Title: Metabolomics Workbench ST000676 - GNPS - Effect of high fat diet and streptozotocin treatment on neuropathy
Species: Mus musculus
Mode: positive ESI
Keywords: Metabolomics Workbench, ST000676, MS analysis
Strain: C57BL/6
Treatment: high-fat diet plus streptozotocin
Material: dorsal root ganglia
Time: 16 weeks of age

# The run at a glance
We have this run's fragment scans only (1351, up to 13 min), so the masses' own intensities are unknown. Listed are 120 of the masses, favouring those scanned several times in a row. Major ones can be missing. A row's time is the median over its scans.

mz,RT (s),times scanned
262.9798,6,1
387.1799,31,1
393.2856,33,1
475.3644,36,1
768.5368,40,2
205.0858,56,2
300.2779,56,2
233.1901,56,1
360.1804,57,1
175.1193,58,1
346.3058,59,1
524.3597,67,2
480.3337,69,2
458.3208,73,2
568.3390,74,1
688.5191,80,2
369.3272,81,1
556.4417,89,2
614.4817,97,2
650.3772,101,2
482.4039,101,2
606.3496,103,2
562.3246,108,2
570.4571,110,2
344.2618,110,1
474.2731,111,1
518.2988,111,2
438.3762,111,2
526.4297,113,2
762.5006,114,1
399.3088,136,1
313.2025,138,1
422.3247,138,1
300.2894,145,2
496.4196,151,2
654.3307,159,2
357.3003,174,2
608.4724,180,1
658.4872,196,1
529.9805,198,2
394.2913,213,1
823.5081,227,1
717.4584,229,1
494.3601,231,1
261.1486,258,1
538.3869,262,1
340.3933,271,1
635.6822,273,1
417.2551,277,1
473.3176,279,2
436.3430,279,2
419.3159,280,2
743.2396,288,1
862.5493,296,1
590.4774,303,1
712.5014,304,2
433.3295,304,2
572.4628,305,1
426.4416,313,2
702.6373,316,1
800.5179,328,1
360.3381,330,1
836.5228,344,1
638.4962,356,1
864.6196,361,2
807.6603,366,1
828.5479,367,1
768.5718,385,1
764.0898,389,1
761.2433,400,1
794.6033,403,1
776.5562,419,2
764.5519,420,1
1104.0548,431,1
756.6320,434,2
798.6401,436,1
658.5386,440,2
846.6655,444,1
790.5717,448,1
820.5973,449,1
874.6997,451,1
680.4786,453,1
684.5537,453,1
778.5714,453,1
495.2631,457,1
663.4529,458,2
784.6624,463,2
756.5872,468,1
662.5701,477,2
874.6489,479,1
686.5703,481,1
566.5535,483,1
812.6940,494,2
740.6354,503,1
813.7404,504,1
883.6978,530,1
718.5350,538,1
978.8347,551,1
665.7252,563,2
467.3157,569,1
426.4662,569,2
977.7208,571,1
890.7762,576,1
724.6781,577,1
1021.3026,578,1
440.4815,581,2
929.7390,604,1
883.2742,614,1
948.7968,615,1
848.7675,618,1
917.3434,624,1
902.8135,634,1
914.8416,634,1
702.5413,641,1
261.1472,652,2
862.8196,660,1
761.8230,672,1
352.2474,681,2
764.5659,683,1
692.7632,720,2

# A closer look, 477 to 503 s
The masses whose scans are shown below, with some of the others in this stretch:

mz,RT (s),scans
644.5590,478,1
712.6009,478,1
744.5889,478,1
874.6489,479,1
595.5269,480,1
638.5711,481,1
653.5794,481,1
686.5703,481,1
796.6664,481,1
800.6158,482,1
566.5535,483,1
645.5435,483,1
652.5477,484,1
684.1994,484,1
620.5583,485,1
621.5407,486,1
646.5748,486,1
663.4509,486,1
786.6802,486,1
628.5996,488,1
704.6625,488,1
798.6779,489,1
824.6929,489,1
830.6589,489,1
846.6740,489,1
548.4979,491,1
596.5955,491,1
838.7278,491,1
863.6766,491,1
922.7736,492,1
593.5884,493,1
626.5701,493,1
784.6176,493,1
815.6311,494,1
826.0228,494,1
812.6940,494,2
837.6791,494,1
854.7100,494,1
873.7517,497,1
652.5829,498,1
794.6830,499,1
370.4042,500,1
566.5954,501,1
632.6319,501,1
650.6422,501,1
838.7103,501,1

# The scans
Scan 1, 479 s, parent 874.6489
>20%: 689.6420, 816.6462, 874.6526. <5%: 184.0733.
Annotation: C48H93NO10P+; most likely C48H92NO10P as [M+H]+. No structure assigned. Confidence 1.00. Class: Glycerophospholipids.
Peak formulas, by exact mass: 816.6462 = C46H91NO8P+ (loss of C2H2O2) | 874.6526 = precursor

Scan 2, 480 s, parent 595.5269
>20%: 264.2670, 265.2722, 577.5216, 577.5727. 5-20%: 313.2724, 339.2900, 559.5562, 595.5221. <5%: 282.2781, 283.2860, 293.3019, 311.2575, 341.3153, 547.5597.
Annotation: Tentative composition C37H71O5+. Much of the strong signal is not assigned to this ion.

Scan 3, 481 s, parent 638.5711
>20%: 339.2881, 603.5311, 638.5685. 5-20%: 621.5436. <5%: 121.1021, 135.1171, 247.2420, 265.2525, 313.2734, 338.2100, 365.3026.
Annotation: diacylglycerol; DG 18:1_18:1; C39H72O5; [M+NH4]+.
Peak formulas, by exact mass: 265.2525 = C18H33O+ | 339.2881 = C21H39O3+ | 603.5311 = C39H71O4+ (loss of H2O + NH3) | 621.5436 = C39H73O5+ (loss of NH3) | 638.5685 = precursor

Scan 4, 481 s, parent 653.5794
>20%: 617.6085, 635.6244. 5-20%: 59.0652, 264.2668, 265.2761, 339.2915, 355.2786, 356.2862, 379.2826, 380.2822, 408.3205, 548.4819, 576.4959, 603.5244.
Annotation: Tentative composition C39H77N2O5+. Another ion of the same compound would help confirm this.

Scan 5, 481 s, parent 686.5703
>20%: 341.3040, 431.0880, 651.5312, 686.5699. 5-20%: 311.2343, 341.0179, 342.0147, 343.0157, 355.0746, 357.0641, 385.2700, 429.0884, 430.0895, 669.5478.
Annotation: Level 3: DG 18:0_22:6 | C43H72O5 | [M+NH4]+.
Peak formulas, by exact mass: 341.3040 = C21H41O3+ | 651.5312 = C43H71O4+ (loss of H2O + NH3) | 669.5478 = C43H73O5+ (loss of NH3) | 686.5699 = precursor

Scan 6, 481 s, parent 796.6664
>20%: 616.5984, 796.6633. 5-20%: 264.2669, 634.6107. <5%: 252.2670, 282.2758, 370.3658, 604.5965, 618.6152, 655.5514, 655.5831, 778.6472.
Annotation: Fragments are those of a hexosylceramide. Mass fits HexCer 18:1;O2/23:1, C47H89NO8, as [M+H]+.
Peak formulas, by exact mass: 252.2670 = C17H34N+ | 264.2669 = C18H34N+ | 370.3658 = C23H48NO2+ | 616.5984 = C41H78NO2+ (loss of C6H12O6) | 618.6152 = C41H80NO2+ (loss of C6H10O6) | 634.6107 = C41H80NO3+ (loss of C6H10O5) | 655.5831 = C40H79O6+ (loss of C7H11NO2) | 796.6633 = precursor

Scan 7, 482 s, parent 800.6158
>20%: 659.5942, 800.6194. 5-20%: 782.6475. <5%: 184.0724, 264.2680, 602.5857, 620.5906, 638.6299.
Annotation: [M+H]+ of PE 40:2, C45H86NO8P (rule-based lipid annotation).
Peak formulas, by exact mass: 659.5942 = C43H79O4+ (loss of C2H8NO4P) | 800.6194 = precursor

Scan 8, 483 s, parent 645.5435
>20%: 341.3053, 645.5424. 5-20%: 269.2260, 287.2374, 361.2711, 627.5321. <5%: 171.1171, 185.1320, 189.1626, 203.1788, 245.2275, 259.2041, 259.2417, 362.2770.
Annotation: The ion is C41H73O5+. Confidence 0.99. Class: Glycerolipids.
Peak formulas, by exact mass: 189.1626 = C14H21+ | 203.1788 = C15H23+ | 259.2417 = C19H31+ | 269.2260 = C20H29+ | 287.2374 = C20H31O+ | 341.3053 = C21H41O3+ | 361.2711 = C23H37O3+ | 627.5321 = C41H71O4+ (loss of H2O) | 645.5424 = precursor

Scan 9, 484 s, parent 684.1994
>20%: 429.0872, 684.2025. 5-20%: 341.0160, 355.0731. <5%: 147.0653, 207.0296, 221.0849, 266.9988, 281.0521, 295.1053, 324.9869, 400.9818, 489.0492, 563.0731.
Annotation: Reads as siloxane background ion. Confidence 0.95.

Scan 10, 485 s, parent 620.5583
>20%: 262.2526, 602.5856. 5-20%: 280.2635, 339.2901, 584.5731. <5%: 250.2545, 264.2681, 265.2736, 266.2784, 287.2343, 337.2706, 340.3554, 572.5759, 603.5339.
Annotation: The ion is C39H74NO4+.

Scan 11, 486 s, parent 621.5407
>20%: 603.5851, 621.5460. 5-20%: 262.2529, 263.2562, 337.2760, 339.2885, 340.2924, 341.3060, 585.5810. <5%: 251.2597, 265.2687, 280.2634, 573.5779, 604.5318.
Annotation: Appears at about the same time as scan 3, and the two masses fit one molecule, C39H72O5, as [M+NH4]+ there and [M+H]+ here. The ion is then C39H73O5+.

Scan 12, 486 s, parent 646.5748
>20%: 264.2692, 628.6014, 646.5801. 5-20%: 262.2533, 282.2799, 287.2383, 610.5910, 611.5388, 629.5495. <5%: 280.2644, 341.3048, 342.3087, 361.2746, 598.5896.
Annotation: The ion is C41H76NO4+. Much of the strong signal is not assigned to this ion.

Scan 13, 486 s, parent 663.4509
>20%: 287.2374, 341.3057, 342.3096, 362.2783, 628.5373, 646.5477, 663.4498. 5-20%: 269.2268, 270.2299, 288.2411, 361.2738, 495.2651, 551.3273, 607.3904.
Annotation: Tentative composition C42H64O4P+.

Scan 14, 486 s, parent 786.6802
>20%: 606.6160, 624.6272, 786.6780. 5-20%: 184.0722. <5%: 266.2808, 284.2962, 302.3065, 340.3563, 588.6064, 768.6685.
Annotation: C46H91NO8, seen as [M+H]+: HexCer 40:0;O2. Belongs to hexosylceramide.
Peak formulas, by exact mass: 284.2962 = C18H38NO+ | 302.3065 = C18H40NO2+ | 340.3563 = C22H46NO+ | 606.6160 = C40H80NO2+ (loss of C6H12O6) | 624.6272 = C40H82NO3+ (loss of C6H10O5) | 786.6780 = precursor

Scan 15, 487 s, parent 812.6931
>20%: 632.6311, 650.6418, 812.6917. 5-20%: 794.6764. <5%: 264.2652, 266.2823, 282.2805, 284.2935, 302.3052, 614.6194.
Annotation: C48H94NO8+; most likely C48H93NO8 as [M+H]+. No structure assigned. Confidence 0.98. Class: Sphingolipids.
Peak formulas, by exact mass: 614.6194 = C42H80NO+ (loss of C6H14O7) | 632.6311 = C42H82NO2+ (loss of C6H12O6) | 650.6418 = C42H84NO3+ (loss of C6H10O5) | 812.6917 = precursor

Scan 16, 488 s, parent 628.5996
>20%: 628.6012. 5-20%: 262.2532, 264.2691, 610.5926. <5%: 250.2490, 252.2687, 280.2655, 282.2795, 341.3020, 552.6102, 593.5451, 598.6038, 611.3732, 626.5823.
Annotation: The ion is C42H78NO2+. Confidence 0.99.
Peak formulas, by exact mass: 252.2687 = C17H34N+ | 262.2532 = C18H32N+ | 264.2691 = C18H34N+ | 280.2655 = C18H34NO+ | 282.2795 = C18H36NO+ | 610.5926 = C42H76NO+ (loss of H2O) | 628.6012 = precursor

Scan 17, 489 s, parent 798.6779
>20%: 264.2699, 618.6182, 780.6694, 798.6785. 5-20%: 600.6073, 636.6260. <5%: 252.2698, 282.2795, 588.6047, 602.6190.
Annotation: C47H92NO8+; most likely C47H91NO8 as [M+H]+. No structure assigned. Confidence 1.00. Class: Sphingolipids.
Peak formulas, by exact mass: 264.2699 = C18H34N+ | 600.6073 = C41H78NO+ (loss of C6H14O7) | 618.6182 = C41H80NO2+ (loss of C6H12O6) | 636.6260 = C41H82NO3+ (loss of C6H10O5) | 780.6694 = C47H90NO7+ (loss of H2O) | 798.6785 = precursor

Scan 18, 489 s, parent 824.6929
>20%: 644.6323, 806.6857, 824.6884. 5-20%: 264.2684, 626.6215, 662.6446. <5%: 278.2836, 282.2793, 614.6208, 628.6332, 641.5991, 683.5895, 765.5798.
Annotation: Precursor loses H2O to 806.6857, C6H12O6 to 644.6323. Formula: undetermined. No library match.

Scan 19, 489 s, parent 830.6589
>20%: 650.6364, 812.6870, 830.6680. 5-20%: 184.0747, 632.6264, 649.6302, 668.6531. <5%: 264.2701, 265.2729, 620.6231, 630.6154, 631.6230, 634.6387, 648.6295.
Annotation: The ion is C47H93NO8P+. Confidence 0.91. Class: Glycerophospholipids. A better scan would help confirm this.
Peak formulas, by exact mass: 264.2701 = C18H34N+ | 631.6230 = C46H79+ | 648.6295 = C42H82NO3+ (loss of C5H11O5P) | 649.6302 = C46H81O+ | 668.6531 = C42H86NO4+ (loss of C5H7O4P) | 830.6680 = precursor

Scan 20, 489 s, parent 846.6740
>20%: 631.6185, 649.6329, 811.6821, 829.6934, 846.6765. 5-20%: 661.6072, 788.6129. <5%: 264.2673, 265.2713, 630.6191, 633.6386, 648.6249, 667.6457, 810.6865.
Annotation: The ion is C49H93NNaO8+. Another ion of the same compound would help confirm this.

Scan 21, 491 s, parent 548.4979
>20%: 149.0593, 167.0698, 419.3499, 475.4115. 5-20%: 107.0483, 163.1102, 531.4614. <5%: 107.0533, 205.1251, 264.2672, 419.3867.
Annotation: [M+NH4]+ of C35H62O3; probably Irganox 1076, CCCCCCCCCCCCCCCCCCOC(=O)CCc1cc(C(C)(C)C)c(O)c(C(C)(C)C)c1 or a near isomer. Confidence 0.76. Class: Fatty Acyls.
Peak formulas, by exact mass: 107.0483 = C7H7O+ | 149.0593 = C9H9O2+ | 167.0698 = C9H11O3+ | 264.2672 = C18H34N+ | 419.3499 = C27H47O3+ (loss of C8H19N) | 475.4115 = C31H55O3+ (loss of C4H11N)

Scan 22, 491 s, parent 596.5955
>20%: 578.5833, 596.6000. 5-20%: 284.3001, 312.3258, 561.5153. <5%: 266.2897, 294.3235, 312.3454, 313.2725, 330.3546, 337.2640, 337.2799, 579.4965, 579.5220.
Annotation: Tentative composition C38H78NO3+. Another ion of the same compound would help confirm this. Confidence 0.89.
Peak formulas, by exact mass: 312.3258 = C20H42NO+ | 578.5833 = C38H76NO2+ (loss of H2O) | 596.6000 = precursor

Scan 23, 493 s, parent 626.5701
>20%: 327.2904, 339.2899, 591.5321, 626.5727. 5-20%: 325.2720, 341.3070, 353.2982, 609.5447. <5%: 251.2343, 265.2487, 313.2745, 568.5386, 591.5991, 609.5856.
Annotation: Level 3: DG 17:0_18:1 | C38H72O5 | [M+NH4]+.
Peak formulas, by exact mass: 325.2720 = C20H37O3+ | 327.2904 = C20H39O3+ | 339.2899 = C21H39O3+ | 341.3070 = C21H41O3+ | 591.5321 = C38H71O4+ (loss of H2O + NH3) | 609.5447 = C38H73O5+ (loss of NH3) | 626.5727 = precursor

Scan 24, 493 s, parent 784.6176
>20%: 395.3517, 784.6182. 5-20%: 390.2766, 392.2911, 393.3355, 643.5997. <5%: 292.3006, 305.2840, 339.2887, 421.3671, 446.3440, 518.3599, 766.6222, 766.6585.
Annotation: C45H87NO7P+; most likely C45H86NO7P as [M+H]+. No structure assigned. Confidence 0.99. Class: Glycerophospholipids.
Peak formulas, by exact mass: 339.2887 = C21H39O3+ | 392.2911 = C20H43NO4P+ | 393.3355 = C25H45O3+ | 395.3517 = C25H47O3+ | 518.3599 = C27H53NO6P+ | 643.5997 = C43H79O3+ (loss of C2H8NO4P) | 784.6182 = precursor

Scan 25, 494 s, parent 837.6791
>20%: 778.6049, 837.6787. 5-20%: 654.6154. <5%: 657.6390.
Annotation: C47H95N2NaO6P+; most likely C47H95N2O6P as [M+Na]+. No structure assigned. Confidence 0.82.
Peak formulas, by exact mass: 778.6049 = C44H86NNaO6P+ (loss of C3H9N) | 837.6787 = precursor

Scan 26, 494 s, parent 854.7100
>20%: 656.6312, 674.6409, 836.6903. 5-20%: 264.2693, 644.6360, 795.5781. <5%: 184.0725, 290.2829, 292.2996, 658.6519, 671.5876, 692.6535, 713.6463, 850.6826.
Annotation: The ion is C50H96NO9+.

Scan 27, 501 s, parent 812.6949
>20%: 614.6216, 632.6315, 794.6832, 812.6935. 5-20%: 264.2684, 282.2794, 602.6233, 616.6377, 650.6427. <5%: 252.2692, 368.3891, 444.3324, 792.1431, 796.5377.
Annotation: C48H94NO8+; most likely C48H93NO8 as [M+H]+. No structure assigned. Confidence 1.00. Class: Sphingolipids.
Peak formulas, by exact mass: 252.2692 = C17H34N+ | 264.2684 = C18H34N+ | 282.2794 = C18H36NO+ | 602.6233 = C41H80NO+ | 614.6216 = C42H80NO+ (loss of C6H14O7) | 616.6377 = C42H82NO+ (loss of C6H12O7) | 632.6315 = C42H82NO2+ (loss of C6H12O6) | 650.6427 = C42H84NO3+ (loss of C6H10O5) | 794.6832 = C48H92NO7+ (loss of H2O) | 812.6935 = precursor

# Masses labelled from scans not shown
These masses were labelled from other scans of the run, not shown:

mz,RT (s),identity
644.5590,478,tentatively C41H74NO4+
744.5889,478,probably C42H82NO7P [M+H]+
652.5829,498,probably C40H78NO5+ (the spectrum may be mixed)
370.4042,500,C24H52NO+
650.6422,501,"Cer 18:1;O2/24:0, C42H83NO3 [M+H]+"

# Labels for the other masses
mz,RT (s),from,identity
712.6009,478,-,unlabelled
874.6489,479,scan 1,probably C48H92NO10P [M+H]+
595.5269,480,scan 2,tentatively C37H71O5+ (the spectrum may be mixed)
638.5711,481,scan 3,"DG 18:1_18:1, C39H72O5 [M+NH4]+"
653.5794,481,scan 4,tentatively C39H77N2O5+
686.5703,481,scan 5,"DG 18:0_22:6, C43H72O5 [M+NH4]+"
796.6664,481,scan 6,"HexCer 18:1;O2/23:1, C47H89NO8 [M+H]+"
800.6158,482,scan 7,"PE 40:2, C45H86NO8P [M+H]+"
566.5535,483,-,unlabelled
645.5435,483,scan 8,C41H73O5+
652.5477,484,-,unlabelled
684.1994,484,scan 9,probably a siloxane background ion
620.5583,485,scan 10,probably C39H74NO4+
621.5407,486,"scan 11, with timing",probably [M+H]+ of the molecule that gives 638.5711 (DG 18:1_18:1)
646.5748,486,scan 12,probably C41H76NO4+ (the spectrum may be mixed)
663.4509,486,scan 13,tentatively C42H64O4P+
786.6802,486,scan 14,"putatively HexCer 40:0;O2, C46H91NO8 [M+H]+"
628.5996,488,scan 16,C42H78NO2+
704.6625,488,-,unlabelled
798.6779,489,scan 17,probably C47H91NO8 [M+H]+
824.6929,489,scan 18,unlabelled
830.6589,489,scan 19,probably C47H93NO8P+
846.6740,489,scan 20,probably C49H93NNaO8+
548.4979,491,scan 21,"likely Irganox 1076 or an isomer, C35H62O3 [M+NH4]+, usually a lab contaminant"
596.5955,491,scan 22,tentatively C38H78NO3+
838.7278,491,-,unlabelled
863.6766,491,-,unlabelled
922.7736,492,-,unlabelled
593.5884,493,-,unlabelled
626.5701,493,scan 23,"DG 17:0_18:1, C38H72O5 [M+NH4]+"
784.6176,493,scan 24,probably C45H86NO7P [M+H]+
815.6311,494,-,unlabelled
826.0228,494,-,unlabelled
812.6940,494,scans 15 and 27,probably C48H93NO8 [M+H]+
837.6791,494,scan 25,probably C47H95N2O6P [M+Na]+
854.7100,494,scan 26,probably C50H96NO9+
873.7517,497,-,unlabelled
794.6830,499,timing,probably [M+H-H2O]+ of the molecule that gives 812.6940 (C48H93NO8)
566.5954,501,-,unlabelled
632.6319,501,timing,probably [M+H-H2O]+ of the molecule that gives 650.6422 (Cer 18:1;O2/24:0)
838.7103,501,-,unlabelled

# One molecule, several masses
- At 481 s, 2 masses probably come from one molecule, DG 18:1_18:1 (C39H72O5): 638.5711 [M+NH4]+ and 621.5407 [M+H]+.
- At 494 s, 2 masses probably come from one molecule, C48H93NO8: 812.6940 [M+H]+ and 794.6830 [M+H-H2O]+.
- At 501 s, 2 masses probably come from one molecule, Cer 18:1;O2/24:0 (C42H83NO3): 650.6422 [M+H]+ and 632.6319 [M+H-H2O]+.